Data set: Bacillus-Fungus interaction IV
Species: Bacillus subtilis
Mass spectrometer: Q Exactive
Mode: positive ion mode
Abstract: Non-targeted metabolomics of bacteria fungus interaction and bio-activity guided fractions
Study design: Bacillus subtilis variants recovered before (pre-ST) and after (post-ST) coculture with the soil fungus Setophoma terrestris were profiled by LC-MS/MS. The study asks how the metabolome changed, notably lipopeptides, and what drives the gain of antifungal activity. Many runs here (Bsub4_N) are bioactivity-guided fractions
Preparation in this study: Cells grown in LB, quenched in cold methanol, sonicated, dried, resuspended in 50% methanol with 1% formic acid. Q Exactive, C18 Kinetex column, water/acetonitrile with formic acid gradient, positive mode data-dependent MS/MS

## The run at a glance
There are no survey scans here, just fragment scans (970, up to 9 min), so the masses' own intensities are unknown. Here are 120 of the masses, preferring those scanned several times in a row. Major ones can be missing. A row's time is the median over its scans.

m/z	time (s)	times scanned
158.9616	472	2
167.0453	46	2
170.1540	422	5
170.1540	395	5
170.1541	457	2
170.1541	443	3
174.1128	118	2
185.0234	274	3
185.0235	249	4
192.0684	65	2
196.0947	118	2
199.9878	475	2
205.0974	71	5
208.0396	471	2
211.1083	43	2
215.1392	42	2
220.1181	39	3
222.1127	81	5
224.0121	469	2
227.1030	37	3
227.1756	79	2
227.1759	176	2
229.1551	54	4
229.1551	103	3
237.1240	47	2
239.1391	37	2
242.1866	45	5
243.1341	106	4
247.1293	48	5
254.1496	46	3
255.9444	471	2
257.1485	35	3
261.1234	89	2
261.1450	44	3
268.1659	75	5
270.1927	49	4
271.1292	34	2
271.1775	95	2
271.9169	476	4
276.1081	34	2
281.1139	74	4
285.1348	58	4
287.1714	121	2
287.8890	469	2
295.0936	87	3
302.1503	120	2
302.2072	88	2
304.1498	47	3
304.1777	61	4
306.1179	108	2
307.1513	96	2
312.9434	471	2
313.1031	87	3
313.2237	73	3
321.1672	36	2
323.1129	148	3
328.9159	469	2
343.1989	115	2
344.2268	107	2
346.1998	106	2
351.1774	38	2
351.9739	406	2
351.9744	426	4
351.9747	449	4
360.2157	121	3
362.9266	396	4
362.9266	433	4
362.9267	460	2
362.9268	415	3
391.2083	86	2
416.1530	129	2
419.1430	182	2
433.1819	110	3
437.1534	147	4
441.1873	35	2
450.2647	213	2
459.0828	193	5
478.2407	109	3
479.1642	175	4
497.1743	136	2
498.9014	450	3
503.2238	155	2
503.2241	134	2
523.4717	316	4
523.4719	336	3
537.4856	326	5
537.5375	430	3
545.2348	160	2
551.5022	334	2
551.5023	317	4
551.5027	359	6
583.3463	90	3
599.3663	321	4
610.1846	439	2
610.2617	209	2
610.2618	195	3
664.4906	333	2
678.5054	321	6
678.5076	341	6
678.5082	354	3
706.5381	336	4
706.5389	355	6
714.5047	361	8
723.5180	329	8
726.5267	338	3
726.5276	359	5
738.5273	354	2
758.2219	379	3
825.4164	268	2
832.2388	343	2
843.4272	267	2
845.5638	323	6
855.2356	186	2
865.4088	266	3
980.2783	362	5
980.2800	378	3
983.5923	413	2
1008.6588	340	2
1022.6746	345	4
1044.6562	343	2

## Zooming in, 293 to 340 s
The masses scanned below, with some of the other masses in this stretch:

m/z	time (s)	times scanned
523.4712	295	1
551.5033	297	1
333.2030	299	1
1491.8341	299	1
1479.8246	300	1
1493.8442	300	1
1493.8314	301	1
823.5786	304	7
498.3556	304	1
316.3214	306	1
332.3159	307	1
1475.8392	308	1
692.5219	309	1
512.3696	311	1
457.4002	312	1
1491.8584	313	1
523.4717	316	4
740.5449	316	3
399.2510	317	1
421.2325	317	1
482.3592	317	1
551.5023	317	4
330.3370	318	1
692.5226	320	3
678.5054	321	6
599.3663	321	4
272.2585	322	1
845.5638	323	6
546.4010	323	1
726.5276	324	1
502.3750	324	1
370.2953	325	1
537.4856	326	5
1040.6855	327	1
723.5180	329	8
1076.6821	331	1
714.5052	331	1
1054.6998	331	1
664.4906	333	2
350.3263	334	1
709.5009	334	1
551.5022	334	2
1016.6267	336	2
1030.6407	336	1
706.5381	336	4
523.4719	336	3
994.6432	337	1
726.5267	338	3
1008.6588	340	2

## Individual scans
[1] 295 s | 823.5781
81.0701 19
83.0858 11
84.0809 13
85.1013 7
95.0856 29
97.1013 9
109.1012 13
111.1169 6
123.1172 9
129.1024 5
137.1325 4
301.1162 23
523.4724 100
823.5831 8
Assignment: Tentatively CCCCCCCCCCCCCCC(=O)OCC(COP(=O)(O)OCC(O)COC(=O)C(N)CCCCN)OC(=O)CCCCCCCCCCCCCC or a related isomer (C42H83N2O11P, [M+H]+). Likely class: Glycerophospholipids.
Assigned peaks: m/z 81.0701 C6H9+ | m/z 83.0858 C6H11+ | m/z 84.0809 C5H10N+ | m/z 85.1013 C6H13+ | m/z 95.0856 C7H11+ | m/z 97.1013 C7H13+ | m/z 109.1012 C8H13+ | m/z 111.1169 C8H15+ | m/z 123.1172 C9H15+ | m/z 129.1024 C6H13N2O+ | m/z 137.1325 C10H17+ | m/z 301.1162 C9H22N2O7P+ | m/z 523.4724 C33H63O4+ | m/z 823.5831 C42H84N2O11P+ precursor
Chance of each structure for C42H83N2O11P [M+H]+: 32% CCCCCCCCCCCCCCC(=O)OCC(COP(=O)(O)OCC(O)COC(=O)C(N)CCCCN)OC(=O)CCCCCCCCCCCCCC | 6% CC(C)CCCCCCCCCCCC(=O)OCC(COP(=O)(O)OCC(O)COC(=O)C(N)CCCCN)OC(=O)CCCCCCCCCCCC(C)C (in silico) | 62% something else

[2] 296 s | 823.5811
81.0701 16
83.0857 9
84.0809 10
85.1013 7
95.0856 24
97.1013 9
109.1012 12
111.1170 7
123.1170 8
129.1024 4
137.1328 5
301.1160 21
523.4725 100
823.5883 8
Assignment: Tentatively CCCCCCCCCCCCCCC(=O)OCC(COP(=O)(O)OCC(O)COC(=O)C(N)CCCCN)OC(=O)CCCCCCCCCCCCCC or a related isomer (C42H83N2O11P, [M+H]+). Likely class: Glycerophospholipids.
Assigned peaks: m/z 81.0701 C6H9+ | m/z 83.0857 C6H11+ | m/z 84.0809 C5H10N+ | m/z 85.1013 C6H13+ | m/z 95.0856 C7H11+ | m/z 97.1013 C7H13+ | m/z 109.1012 C8H13+ | m/z 111.1170 C8H15+ | m/z 123.1170 C9H15+ | m/z 137.1328 C10H17+ | m/z 523.4725 C33H63O4+ | m/z 823.5883 C42H84N2O11P+ precursor
Chance of each structure for C42H83N2O11P [M+H]+: 32% CCCCCCCCCCCCCCC(=O)OCC(COP(=O)(O)OCC(O)COC(=O)C(N)CCCCN)OC(=O)CCCCCCCCCCCCCC | 6% CC(C)CCCCCCCCCCCC(=O)OCC(COP(=O)(O)OCC(O)COC(=O)C(N)CCCCN)OC(=O)CCCCCCCCCCCC(C)C (in silico) | 62% something else

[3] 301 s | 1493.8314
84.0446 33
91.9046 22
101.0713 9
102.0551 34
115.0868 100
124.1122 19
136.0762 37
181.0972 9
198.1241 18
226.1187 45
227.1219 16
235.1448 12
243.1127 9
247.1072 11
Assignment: Tentative composition C74H115N12O20+. What was isolated is the M+2 isotope of that ion.

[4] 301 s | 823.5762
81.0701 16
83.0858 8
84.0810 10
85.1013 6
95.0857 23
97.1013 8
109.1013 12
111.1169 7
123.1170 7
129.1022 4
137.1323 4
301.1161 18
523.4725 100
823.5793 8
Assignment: Tentatively CCCCCCCCCCCCCCC(=O)OCC(COP(=O)(O)OCC(O)COC(=O)C(N)CCCCN)OC(=O)CCCCCCCCCCCCCC or a related isomer (C42H83N2O11P, [M+H]+). Likely class: Glycerophospholipids.
Assigned peaks: m/z 81.0701 C6H9+ | m/z 83.0858 C6H11+ | m/z 84.0810 C5H10N+ | m/z 85.1013 C6H13+ | m/z 95.0857 C7H11+ | m/z 97.1013 C7H13+ | m/z 109.1013 C8H13+ | m/z 111.1169 C8H15+ | m/z 123.1170 C9H15+ | m/z 129.1022 C6H13N2O+ | m/z 137.1323 C10H17+ | m/z 301.1161 C9H22N2O7P+ | m/z 523.4725 C33H63O4+ | m/z 823.5793 C42H84N2O11P+ precursor
Chance of each structure for C42H83N2O11P [M+H]+: 32% CCCCCCCCCCCCCCC(=O)OCC(COP(=O)(O)OCC(O)COC(=O)C(N)CCCCN)OC(=O)CCCCCCCCCCCCCC | 6% CC(C)CCCCCCCCCCCC(=O)OCC(COP(=O)(O)OCC(O)COC(=O)C(N)CCCCN)OC(=O)CCCCCCCCCCCC(C)C (in silico) | 62% something else

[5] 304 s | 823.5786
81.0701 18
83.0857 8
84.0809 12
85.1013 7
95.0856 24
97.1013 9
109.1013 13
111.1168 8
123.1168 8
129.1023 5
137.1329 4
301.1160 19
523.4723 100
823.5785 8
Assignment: Tentatively CCCCCCCCCCCCCCC(=O)OCC(COP(=O)(O)OCC(O)COC(=O)C(N)CCCCN)OC(=O)CCCCCCCCCCCCCC or a related isomer (C42H83N2O11P, [M+H]+). Likely class: Glycerophospholipids.
Assigned peaks: m/z 81.0701 C6H9+ | m/z 83.0857 C6H11+ | m/z 84.0809 C5H10N+ | m/z 85.1013 C6H13+ | m/z 95.0856 C7H11+ | m/z 97.1013 C7H13+ | m/z 109.1013 C8H13+ | m/z 111.1168 C8H15+ | m/z 123.1168 C9H15+ | m/z 129.1023 C6H13N2O+ | m/z 137.1329 C10H17+ | m/z 523.4723 C33H63O4+ | m/z 823.5785 C42H84N2O11P+ precursor
Chance of each structure for C42H83N2O11P [M+H]+: 32% CCCCCCCCCCCCCCC(=O)OCC(COP(=O)(O)OCC(O)COC(=O)C(N)CCCCN)OC(=O)CCCCCCCCCCCCCC | 6% CC(C)CCCCCCCCCCCC(=O)OCC(COP(=O)(O)OCC(O)COC(=O)C(N)CCCCN)OC(=O)CCCCCCCCCCCC(C)C (in silico) | 62% something else

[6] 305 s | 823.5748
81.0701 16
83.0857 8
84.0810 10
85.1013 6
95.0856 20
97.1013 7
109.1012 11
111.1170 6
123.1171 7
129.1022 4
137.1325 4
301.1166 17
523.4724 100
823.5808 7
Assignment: Tentatively CCCCCCCCCCCCCCC(=O)OCC(COP(=O)(O)OCC(O)COC(=O)C(N)CCCCN)OC(=O)CCCCCCCCCCCCCC or a related isomer (C42H83N2O11P, [M+H]+).
Assigned peaks: m/z 81.0701 C6H9+ | m/z 83.0857 C6H11+ | m/z 84.0810 C5H10N+ | m/z 85.1013 C6H13+ | m/z 95.0856 C7H11+ | m/z 97.1013 C7H13+ | m/z 109.1012 C8H13+ | m/z 111.1170 C8H15+ | m/z 123.1171 C9H15+ | m/z 129.1022 C6H13N2O+ | m/z 137.1325 C10H17+ | m/z 301.1166 C9H22N2O7P+ | m/z 523.4724 C33H63O4+ | m/z 823.5808 C42H84N2O11P+ precursor
Chance of each structure for C42H83N2O11P [M+H]+: 32% CCCCCCCCCCCCCCC(=O)OCC(COP(=O)(O)OCC(O)COC(=O)C(N)CCCCN)OC(=O)CCCCCCCCCCCCCC | 6% CC(C)CCCCCCCCCCCC(=O)OCC(COP(=O)(O)OCC(O)COC(=O)C(N)CCCCN)OC(=O)CCCCCCCCCCCC(C)C (in silico) | 62% something else

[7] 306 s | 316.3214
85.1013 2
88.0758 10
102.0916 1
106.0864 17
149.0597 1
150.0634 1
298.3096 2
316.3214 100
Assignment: Ion formula C19H42NO2+; adduct and structure open.
Assigned peaks: m/z 85.1013 C6H13+ | m/z 298.3096 C19H40NO+ loss of H2O | m/z 316.3214 C19H42NO2+ precursor

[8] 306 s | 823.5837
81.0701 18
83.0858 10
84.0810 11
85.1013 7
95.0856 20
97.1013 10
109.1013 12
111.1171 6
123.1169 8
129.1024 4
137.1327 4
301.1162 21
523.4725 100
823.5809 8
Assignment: Tentatively CCCCCCCCCCCCCCC(=O)OCC(COP(=O)(O)OCC(O)COC(=O)C(N)CCCCN)OC(=O)CCCCCCCCCCCCCC or a related isomer (C42H83N2O11P, [M+H]+). Likely class: Glycerophospholipids.
Assigned peaks: m/z 81.0701 C6H9+ | m/z 83.0858 C6H11+ | m/z 84.0810 C5H10N+ | m/z 85.1013 C6H13+ | m/z 95.0856 C7H11+ | m/z 97.1013 C7H13+ | m/z 109.1013 C8H13+ | m/z 111.1171 C8H15+ | m/z 123.1169 C9H15+ | m/z 129.1024 C6H13N2O+ | m/z 137.1327 C10H17+ | m/z 301.1162 C9H22N2O7P+ | m/z 523.4725 C33H63O4+ | m/z 823.5809 C42H84N2O11P+ precursor
Chance of each structure for C42H83N2O11P [M+H]+: 32% CCCCCCCCCCCCCCC(=O)OCC(COP(=O)(O)OCC(O)COC(=O)C(N)CCCCN)OC(=O)CCCCCCCCCCCCCC | 6% CC(C)CCCCCCCCCCCC(=O)OCC(COP(=O)(O)OCC(O)COC(=O)C(N)CCCCN)OC(=O)CCCCCCCCCCCC(C)C (in silico) | 62% something else

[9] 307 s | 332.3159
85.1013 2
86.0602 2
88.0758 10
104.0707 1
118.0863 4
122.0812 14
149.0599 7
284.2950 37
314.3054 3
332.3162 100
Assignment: Tentative composition C19H42NO3+.
Assigned peaks: m/z 85.1013 C6H13+ | m/z 86.0602 C4H8NO+ | m/z 88.0758 C4H10NO+ | m/z 118.0863 C5H12NO2+ | m/z 122.0812 C4H12NO3+ | m/z 284.2950 C18H38NO+ loss of CH4O2 | m/z 314.3054 C19H40NO2+ loss of H2O | m/z 332.3162 C19H42NO3+ precursor
Chance of each structure for C19H42NO3 [M]+: 14% CCCCCCCCCCCCCCC[N+](O)(CCO)CCO (in silico) | 86% something else

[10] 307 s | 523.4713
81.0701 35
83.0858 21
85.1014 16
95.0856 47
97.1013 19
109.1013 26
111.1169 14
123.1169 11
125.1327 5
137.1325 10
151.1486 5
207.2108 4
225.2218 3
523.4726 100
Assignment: Tentative composition C33H63O4+.
Assigned peaks: m/z 81.0701 C6H9+ | m/z 83.0858 C6H11+ | m/z 85.1014 C6H13+ | m/z 95.0856 C7H11+ | m/z 97.1013 C7H13+ | m/z 109.1013 C8H13+ | m/z 111.1169 C8H15+ | m/z 123.1169 C9H15+ | m/z 125.1327 C9H17+ | m/z 137.1325 C10H17+ | m/z 151.1486 C11H19+ | m/z 207.2108 C15H27+ | m/z 225.2218 C15H29O+ | m/z 523.4726 C33H63O4+ precursor

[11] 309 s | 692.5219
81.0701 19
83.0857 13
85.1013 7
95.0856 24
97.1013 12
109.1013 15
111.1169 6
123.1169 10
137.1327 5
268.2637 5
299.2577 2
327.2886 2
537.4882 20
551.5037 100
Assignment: Fragments are those of a phosphatidylethanolamine. Mass fits PE 32:0, C37H74NO8P, as [M+H]+. Only the total of carbons and double bonds is known.
Assigned peaks: m/z 81.0701 C6H9+ | m/z 83.0857 C6H11+ | m/z 85.1013 C6H13+ | m/z 95.0856 C7H11+ | m/z 97.1013 C7H13+ | m/z 109.1013 C8H13+ | m/z 111.1169 C8H15+ | m/z 123.1169 C9H15+ | m/z 137.1327 C10H17+ | m/z 268.2637 C17H34NO+ | m/z 537.4882 C34H65O4+ | m/z 551.5037 C35H67O4+

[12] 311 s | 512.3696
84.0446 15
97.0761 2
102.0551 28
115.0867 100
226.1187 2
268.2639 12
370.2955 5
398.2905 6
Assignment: Ion C27H50N3O6+, likely [M+H]+ of C27H49N3O6; structure open. Likely class: Carboxylic acids and derivatives.
Assigned peaks: m/z 84.0446 C4H6NO+ | m/z 102.0551 C4H8NO2+ | m/z 115.0867 C5H11N2O+ | m/z 268.2639 C17H34NO+ | m/z 370.2955 C21H40NO4+ | m/z 398.2905 C22H40NO5+
Chance of each structure for C27H49N3O6 [M+H]+: 6% CCCCCCCCCCCCCCC(O)CC(=O)NC(CCC(=O)O)C(=O)N1CCCC1C(N)=O (in silico) | 4% CCCCCCCCCCCCCCC(O)CC(=O)NC(CCC(=O)O)C(=O)NC1CCCNC1=O (in silico) | 90% something else

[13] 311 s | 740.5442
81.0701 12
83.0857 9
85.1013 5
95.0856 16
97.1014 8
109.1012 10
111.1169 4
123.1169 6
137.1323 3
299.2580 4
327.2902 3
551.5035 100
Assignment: PG 32:0, C38H75O10P, [M+NH4]+; phosphatidylglycerol (or its isomer BMP) by its class-specific fragments.
Assigned peaks: m/z 81.0701 C6H9+ | m/z 83.0857 C6H11+ | m/z 85.1013 C6H13+ | m/z 95.0856 C7H11+ | m/z 97.1014 C7H13+ | m/z 109.1012 C8H13+ | m/z 123.1169 C9H15+ | m/z 299.2580 C18H35O3+ | m/z 551.5035 C35H67O4+

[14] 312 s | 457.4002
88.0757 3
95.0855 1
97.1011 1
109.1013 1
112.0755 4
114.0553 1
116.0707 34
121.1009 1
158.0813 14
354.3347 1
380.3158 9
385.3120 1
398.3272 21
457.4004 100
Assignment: Ion formula C26H53N2O4+; adduct and structure open.
Assigned peaks: m/z 88.0757 C4H10NO+ | m/z 112.0755 C6H10NO+ | m/z 116.0707 C5H10NO2+ | m/z 158.0813 C7H12NO3+ | m/z 380.3158 C23H42NO3+ | m/z 398.3272 C23H44NO4+ loss of C3H9N | m/z 457.4004 C26H53N2O4+ precursor

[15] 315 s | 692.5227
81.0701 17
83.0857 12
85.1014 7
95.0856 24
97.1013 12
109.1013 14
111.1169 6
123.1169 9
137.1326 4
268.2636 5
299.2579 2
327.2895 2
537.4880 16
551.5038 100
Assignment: Lipid: PE 32:0 (C37H74NO8P, [M+H]+).
Assigned peaks: m/z 81.0701 C6H9+ | m/z 83.0857 C6H11+ | m/z 85.1014 C6H13+ | m/z 95.0856 C7H11+ | m/z 97.1013 C7H13+ | m/z 109.1013 C8H13+ | m/z 111.1169 C8H15+ | m/z 123.1169 C9H15+ | m/z 137.1326 C10H17+ | m/z 268.2636 C17H34NO+ | m/z 537.4880 C34H65O4+ | m/z 551.5038 C35H67O4+

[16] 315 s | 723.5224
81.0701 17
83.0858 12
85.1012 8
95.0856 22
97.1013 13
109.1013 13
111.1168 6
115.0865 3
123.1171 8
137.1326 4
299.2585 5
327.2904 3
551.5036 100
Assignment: Ion C38H76O10P+, likely [M+H]+ of C38H75O10P; structure open. Likely class: Glycerophospholipids.
Assigned peaks: m/z 81.0701 C6H9+ | m/z 83.0858 C6H11+ | m/z 85.1012 C6H13+ | m/z 95.0856 C7H11+ | m/z 97.1013 C7H13+ | m/z 109.1013 C8H13+ | m/z 111.1168 C8H15+ | m/z 123.1171 C9H15+ | m/z 299.2585 C18H35O3+ | m/z 551.5036 C35H67O4+

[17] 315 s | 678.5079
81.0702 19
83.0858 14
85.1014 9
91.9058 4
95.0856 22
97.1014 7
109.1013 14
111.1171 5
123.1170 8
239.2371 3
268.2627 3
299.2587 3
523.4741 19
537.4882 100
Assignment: PE 31:0, C36H72NO8P, [M+H]+; phosphatidylethanolamine by its class-specific fragments.
Assigned peaks: m/z 81.0702 C6H9+ | m/z 83.0858 C6H11+ | m/z 85.1014 C6H13+ | m/z 95.0856 C7H11+ | m/z 97.1014 C7H13+ | m/z 109.1013 C8H13+ | m/z 111.1171 C8H15+ | m/z 123.1170 C9H15+ | m/z 523.4741 C33H63O4+ | m/z 537.4882 C34H65O4+

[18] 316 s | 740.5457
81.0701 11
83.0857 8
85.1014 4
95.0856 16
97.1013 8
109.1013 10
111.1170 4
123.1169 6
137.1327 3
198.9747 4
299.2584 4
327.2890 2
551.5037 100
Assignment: Lipid: PG 32:0 (C38H75O10P, [M+NH4]+).
Assigned peaks: m/z 81.0701 C6H9+ | m/z 83.0857 C6H11+ | m/z 85.1014 C6H13+ | m/z 95.0856 C7H11+ | m/z 97.1013 C7H13+ | m/z 109.1013 C8H13+ | m/z 111.1170 C8H15+ | m/z 123.1169 C9H15+ | m/z 299.2584 C18H35O3+ | m/z 551.5037 C35H67O4+

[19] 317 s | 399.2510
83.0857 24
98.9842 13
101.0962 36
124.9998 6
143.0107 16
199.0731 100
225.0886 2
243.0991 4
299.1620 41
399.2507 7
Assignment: Neutral formula C18H39O7P ([M+H]+); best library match Tri(butoxyethyl)phosphate, SMILES CCCCOCCOP(=O)(OCCOCCCC)OCCOCCCC. Stereochemistry is not determined.
Assigned peaks: m/z 83.0857 C6H11+ | m/z 98.9842 H4O4P+ | m/z 101.0962 C6H13O+ (*CCOCCCC) | m/z 124.9998 C2H6O4P+ | m/z 143.0107 C2H8O5P+ | m/z 199.0731 C6H16O5P+ | m/z 225.0886 C8H18O5P+ | m/z 243.0991 C8H20O6P+ | m/z 299.1620 C12H28O6P+ (*OP(=O)(OCCOCCCC)OCCOCCCC) | m/z 399.2507 C18H40O7P+ precursor

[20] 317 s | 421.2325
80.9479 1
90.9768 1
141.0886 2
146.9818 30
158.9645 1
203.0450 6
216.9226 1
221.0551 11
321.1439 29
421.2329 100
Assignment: Comes out with scan 19, and the two masses fit one molecule, C18H39O7P, as [M+H]+ there and [M+Na]+ here. That would make the ion C18H39NaO7P+.
Assigned peaks: m/z 141.0886 C6H14NaO2+ | m/z 146.9818 C2H5NaO4P+ | m/z 203.0450 C6H13NaO4P+ | m/z 221.0551 C6H15NaO5P+ | m/z 321.1439 C12H27NaO6P+ | m/z 421.2329 C18H39NaO7P+ precursor
Chance of each structure for C18H39O7P [M+Na]+: 17% Tri(butoxyethyl)phosphate, CCCCOCCOP(=O)(OCCOCCCC)OCCOCCCC | 83% something else

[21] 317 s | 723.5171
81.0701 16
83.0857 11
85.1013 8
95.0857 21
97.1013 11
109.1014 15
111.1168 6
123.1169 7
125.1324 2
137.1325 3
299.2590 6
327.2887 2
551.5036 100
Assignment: Ion C38H76O10P+, likely [M+H]+ of C38H75O10P; structure open.
Assigned peaks: m/z 81.0701 C6H9+ | m/z 83.0857 C6H11+ | m/z 85.1013 C6H13+ | m/z 95.0857 C7H11+ | m/z 97.1013 C7H13+ | m/z 109.1014 C8H13+ | m/z 111.1168 C8H15+ | m/z 123.1169 C9H15+ | m/z 299.2590 C18H35O3+ | m/z 551.5036 C35H67O4+

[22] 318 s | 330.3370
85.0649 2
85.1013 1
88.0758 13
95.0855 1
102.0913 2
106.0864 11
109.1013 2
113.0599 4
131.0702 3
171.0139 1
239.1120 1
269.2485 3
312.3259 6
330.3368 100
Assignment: Ion formula C20H44NO2+; adduct and structure open. Likely class: Fatty Acyls.
Assigned peaks: m/z 85.0649 C5H9O+ | m/z 85.1013 C6H13+ | m/z 95.0855 C7H11+ | m/z 109.1013 C8H13+ | m/z 312.3259 C20H42NO+ loss of H2O | m/z 330.3368 C20H44NO2+ precursor

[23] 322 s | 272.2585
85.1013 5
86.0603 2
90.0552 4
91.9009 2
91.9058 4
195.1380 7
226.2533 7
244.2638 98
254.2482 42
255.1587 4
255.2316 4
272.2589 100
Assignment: Ion C16H34NO2+, likely [M+H]+ of C16H33NO2; structure open.
Assigned peaks: m/z 85.1013 C6H13+ | m/z 226.2533 C15H32N+ loss of CH2O2 | m/z 244.2638 C15H34NO+ loss of CO | m/z 254.2482 C16H32NO+ loss of H2O | m/z 255.2316 C16H31O2+ loss of NH3 | m/z 272.2589 C16H34NO2+ precursor

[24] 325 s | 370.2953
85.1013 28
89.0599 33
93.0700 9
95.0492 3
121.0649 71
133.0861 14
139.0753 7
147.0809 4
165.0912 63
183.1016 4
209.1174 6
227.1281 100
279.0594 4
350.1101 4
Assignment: Ion C21H40NO4+, likely [M+NH4]+ of C21H36O4; structure open. Likely class: Phenol ethers.
Assigned peaks: m/z 85.1013 C6H13+ | m/z 93.0700 C7H9+ | m/z 121.0649 C8H9O+ | m/z 139.0753 C8H11O2+ | m/z 147.0809 C10H11O+ | m/z 165.0912 C10H13O2+ | m/z 183.1016 C10H15O3+ | m/z 227.1281 C12H19O4+
Chance of each structure for C21H36O4 [M+NH4]+: 29% CCCCCCC(C)(C)c1ccc(OCCOCCOCCO)cc1 | 71% something else

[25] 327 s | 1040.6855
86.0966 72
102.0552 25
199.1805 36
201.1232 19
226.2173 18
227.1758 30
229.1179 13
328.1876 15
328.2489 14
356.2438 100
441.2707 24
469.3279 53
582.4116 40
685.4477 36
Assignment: Ion formula C52H94N7O14+; adduct and structure open. Likely class: Carboxylic acids and derivatives.
Assigned peaks: m/z 86.0966 C5H12N+ | m/z 102.0552 C4H8NO2+ | m/z 199.1805 C11H23N2O+ | m/z 201.1232 C9H17N2O3+ | m/z 226.2173 C14H28NO+ | m/z 227.1758 C12H23N2O2+ | m/z 229.1179 C10H17N2O4+

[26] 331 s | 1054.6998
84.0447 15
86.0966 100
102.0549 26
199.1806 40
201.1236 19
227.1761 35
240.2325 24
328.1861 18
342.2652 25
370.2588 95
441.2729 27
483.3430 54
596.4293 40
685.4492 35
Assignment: Ion formula C53H96N7O14+; adduct and structure open. Likely class: Carboxylic acids and derivatives.
Assigned peaks: m/z 84.0447 C4H6NO+ | m/z 86.0966 C5H12N+ | m/z 102.0549 C4H8NO2+ | m/z 199.1806 C11H23N2O+ | m/z 201.1236 C9H17N2O3+ | m/z 227.1761 C12H23N2O2+ | m/z 240.2325 C15H30NO+ | m/z 328.1861 C15H26N3O5+

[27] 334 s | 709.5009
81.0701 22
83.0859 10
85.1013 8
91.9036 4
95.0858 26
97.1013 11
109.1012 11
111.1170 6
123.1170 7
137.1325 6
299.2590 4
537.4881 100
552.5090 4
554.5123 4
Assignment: Ion C37H74O10P+, likely [M+H]+ of C37H73O10P; structure open. Likely class: Glycerophospholipids.
Assigned peaks: m/z 81.0701 C6H9+ | m/z 83.0859 C6H11+ | m/z 85.1013 C6H13+ | m/z 95.0858 C7H11+ | m/z 97.1013 C7H13+ | m/z 109.1012 C8H13+ | m/z 111.1170 C8H15+ | m/z 123.1170 C9H15+ | m/z 137.1325 C10H17+ | m/z 299.2590 C18H35O3+ | m/z 537.4881 C34H65O4+

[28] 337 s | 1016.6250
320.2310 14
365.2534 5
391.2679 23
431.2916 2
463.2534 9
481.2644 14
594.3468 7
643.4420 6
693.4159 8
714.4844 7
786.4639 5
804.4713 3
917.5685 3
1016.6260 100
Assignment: Ion C50H87N7NaO13+, likely [M+Na]+ of C50H87N7O13; structure open. Likely class: Peptidomimetics.
Chance of each structure for C50H87N7O13 [M+Na]+: 43% CC(C)CCCCCCCC1CC(=O)NC(CCC(=O)O)C(=O)NC(CC(C)C)C(=O)NC(CC(C)C)C(=O)NC(C(C)C)C(=O)NC(CC(=O)O)C(=O)NC(CC(C)C)C(=O)NC(C(C)C)C(=O)O1 | 6% CCC(C)CCCCCCC1CC(=O)NC(CCC(=O)O)C(=O)NC(CC(C)C)C(=O)NC(CC(C)C)C(=O)NC(C(C)C)C(=O)NC(CC(=O)O)C(=O)NC(CC(C)C)C(=O)NC(C(C)C)C(=O)O1 | 51% something else

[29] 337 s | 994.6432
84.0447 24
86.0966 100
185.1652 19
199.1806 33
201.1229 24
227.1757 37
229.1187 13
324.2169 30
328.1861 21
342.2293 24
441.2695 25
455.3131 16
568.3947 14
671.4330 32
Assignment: Appears at about the same time as scan 28, and the two masses fit one molecule, C50H87N7O13, as [M+Na]+ there and [M+H]+ here. So this ion is probably C50H88N7O13+.
Assigned peaks: m/z 84.0447 C4H6NO+ | m/z 86.0966 C5H12N+ | m/z 185.1652 C10H21N2O+ | m/z 199.1806 C11H23N2O+ | m/z 201.1229 C9H17N2O3+ | m/z 227.1757 C12H23N2O2+ | m/z 328.1861 C15H26N3O5+

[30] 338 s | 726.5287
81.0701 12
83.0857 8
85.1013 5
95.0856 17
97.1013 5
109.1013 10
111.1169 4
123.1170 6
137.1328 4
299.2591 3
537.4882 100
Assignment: Comes out with scan 27, and together they fit one molecule, C37H73O10P, as [M+H]+ there and [M+NH4]+ here. [M+NH4]+ of PG 31:0, C37H73O10P (rule-based lipid annotation). Only the total of carbons and double bonds is known.
Assigned peaks: m/z 81.0701 C6H9+ | m/z 83.0857 C6H11+ | m/z 85.1013 C6H13+ | m/z 95.0856 C7H11+ | m/z 97.1013 C7H13+ | m/z 109.1013 C8H13+ | m/z 123.1170 C9H15+ | m/z 537.4882 C34H65O4+

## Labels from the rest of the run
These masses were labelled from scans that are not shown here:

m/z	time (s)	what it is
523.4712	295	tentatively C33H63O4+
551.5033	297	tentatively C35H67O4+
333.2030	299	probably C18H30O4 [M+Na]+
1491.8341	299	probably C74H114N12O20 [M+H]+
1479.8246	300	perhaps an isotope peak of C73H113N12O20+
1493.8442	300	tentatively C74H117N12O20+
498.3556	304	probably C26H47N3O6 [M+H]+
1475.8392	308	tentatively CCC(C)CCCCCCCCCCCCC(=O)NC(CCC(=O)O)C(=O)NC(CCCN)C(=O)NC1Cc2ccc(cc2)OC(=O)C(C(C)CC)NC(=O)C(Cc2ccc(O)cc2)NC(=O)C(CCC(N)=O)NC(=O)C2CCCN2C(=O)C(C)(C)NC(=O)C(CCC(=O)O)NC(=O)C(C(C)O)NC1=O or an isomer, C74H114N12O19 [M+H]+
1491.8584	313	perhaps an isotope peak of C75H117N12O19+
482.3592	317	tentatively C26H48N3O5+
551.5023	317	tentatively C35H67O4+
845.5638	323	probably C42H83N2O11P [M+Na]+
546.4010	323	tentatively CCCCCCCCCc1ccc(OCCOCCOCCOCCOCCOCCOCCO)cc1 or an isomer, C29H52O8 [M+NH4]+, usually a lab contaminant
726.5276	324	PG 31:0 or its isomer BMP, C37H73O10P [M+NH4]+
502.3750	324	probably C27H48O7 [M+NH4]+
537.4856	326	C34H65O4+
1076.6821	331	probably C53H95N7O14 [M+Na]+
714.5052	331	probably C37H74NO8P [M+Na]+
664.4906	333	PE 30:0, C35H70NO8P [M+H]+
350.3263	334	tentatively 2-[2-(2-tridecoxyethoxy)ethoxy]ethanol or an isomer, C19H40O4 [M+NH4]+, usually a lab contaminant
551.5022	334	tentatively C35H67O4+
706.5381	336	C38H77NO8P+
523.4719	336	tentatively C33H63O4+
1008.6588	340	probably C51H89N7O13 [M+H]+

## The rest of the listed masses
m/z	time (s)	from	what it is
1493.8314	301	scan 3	perhaps an isotope peak of C74H115N12O20+
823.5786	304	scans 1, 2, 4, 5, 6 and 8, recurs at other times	tentatively CCCCCCCCCCCCCCC(=O)OCC(COP(=O)(O)OCC(O)COC(=O)C(N)CCCCN)OC(=O)CCCCCCCCCCCCCC or an isomer, C42H83N2O11P [M+H]+ (perhaps background, or a peak's tail)
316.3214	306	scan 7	C19H42NO2+
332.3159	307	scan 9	tentatively C19H42NO3+
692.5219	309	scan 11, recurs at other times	PE 32:0, C37H74NO8P [M+H]+ (perhaps background, or a peak's tail)
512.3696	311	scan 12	probably C27H49N3O6 [M+H]+
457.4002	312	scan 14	C26H53N2O4+
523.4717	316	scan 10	tentatively C33H63O4+
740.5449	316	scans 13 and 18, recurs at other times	PG 32:0 or its isomer BMP, C38H75O10P [M+NH4]+ (perhaps background, or a peak's tail)
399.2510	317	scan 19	putatively Tri(butoxyethyl)phosphate, C18H39O7P [M+H]+, usually a lab contaminant
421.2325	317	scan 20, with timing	probably [M+Na]+ of the molecule that gives 399.2510 (putatively Tri(butoxyethyl)phosphate), usually a lab contaminant
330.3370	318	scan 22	C20H44NO2+
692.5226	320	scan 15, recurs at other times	PE 32:0, C37H74NO8P [M+H]+ (perhaps background, or a peak's tail)
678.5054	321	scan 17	PE 31:0, C36H72NO8P [M+H]+
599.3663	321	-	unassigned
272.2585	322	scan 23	probably C16H33NO2 [M+H]+
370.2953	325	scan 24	probably C21H36O4 [M+NH4]+
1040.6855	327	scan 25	C52H94N7O14+
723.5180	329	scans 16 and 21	probably C38H75O10P [M+H]+
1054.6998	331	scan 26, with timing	probably [M+H]+ of the molecule that gives 1076.6821 (C53H95N7O14)
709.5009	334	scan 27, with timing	probably [M+H]+ of the molecule that gives 726.5267 (PG 31:0 or its isomer BMP)
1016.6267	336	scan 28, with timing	probably [M+Na]+ of the molecule that gives 994.6432 (C50H87N7O13)
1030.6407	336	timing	probably [M+Na]+ of the molecule that gives 1008.6588 (C51H89N7O13)
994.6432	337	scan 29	probably C50H87N7O13 [M+H]+
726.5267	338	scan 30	PG 31:0 or its isomer BMP, C37H73O10P [M+NH4]+

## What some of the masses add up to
- At 317 s, 2 masses probably come from one molecule, putatively Tri(butoxyethyl)phosphate (C18H39O7P), usually a lab contaminant: 399.2510 [M+H]+ and 421.2325 [M+Na]+.
- At 331 s, 2 masses probably come from one molecule, C53H95N7O14: 1076.6821 [M+Na]+ and 1054.6998 [M+H]+.
- At 337 s, 2 masses probably come from one molecule, C50H87N7O13: 994.6432 [M+H]+ and 1016.6267 [M+Na]+.
- At 338 s, 2 masses probably come from one molecule, PG 31:0 or its isomer BMP (C37H73O10P): 726.5267 [M+NH4]+ and 709.5009 [M+H]+.
- At 340 s, 2 masses probably come from one molecule, C51H89N7O13: 1008.6588 [M+H]+ and 1030.6407 [M+Na]+.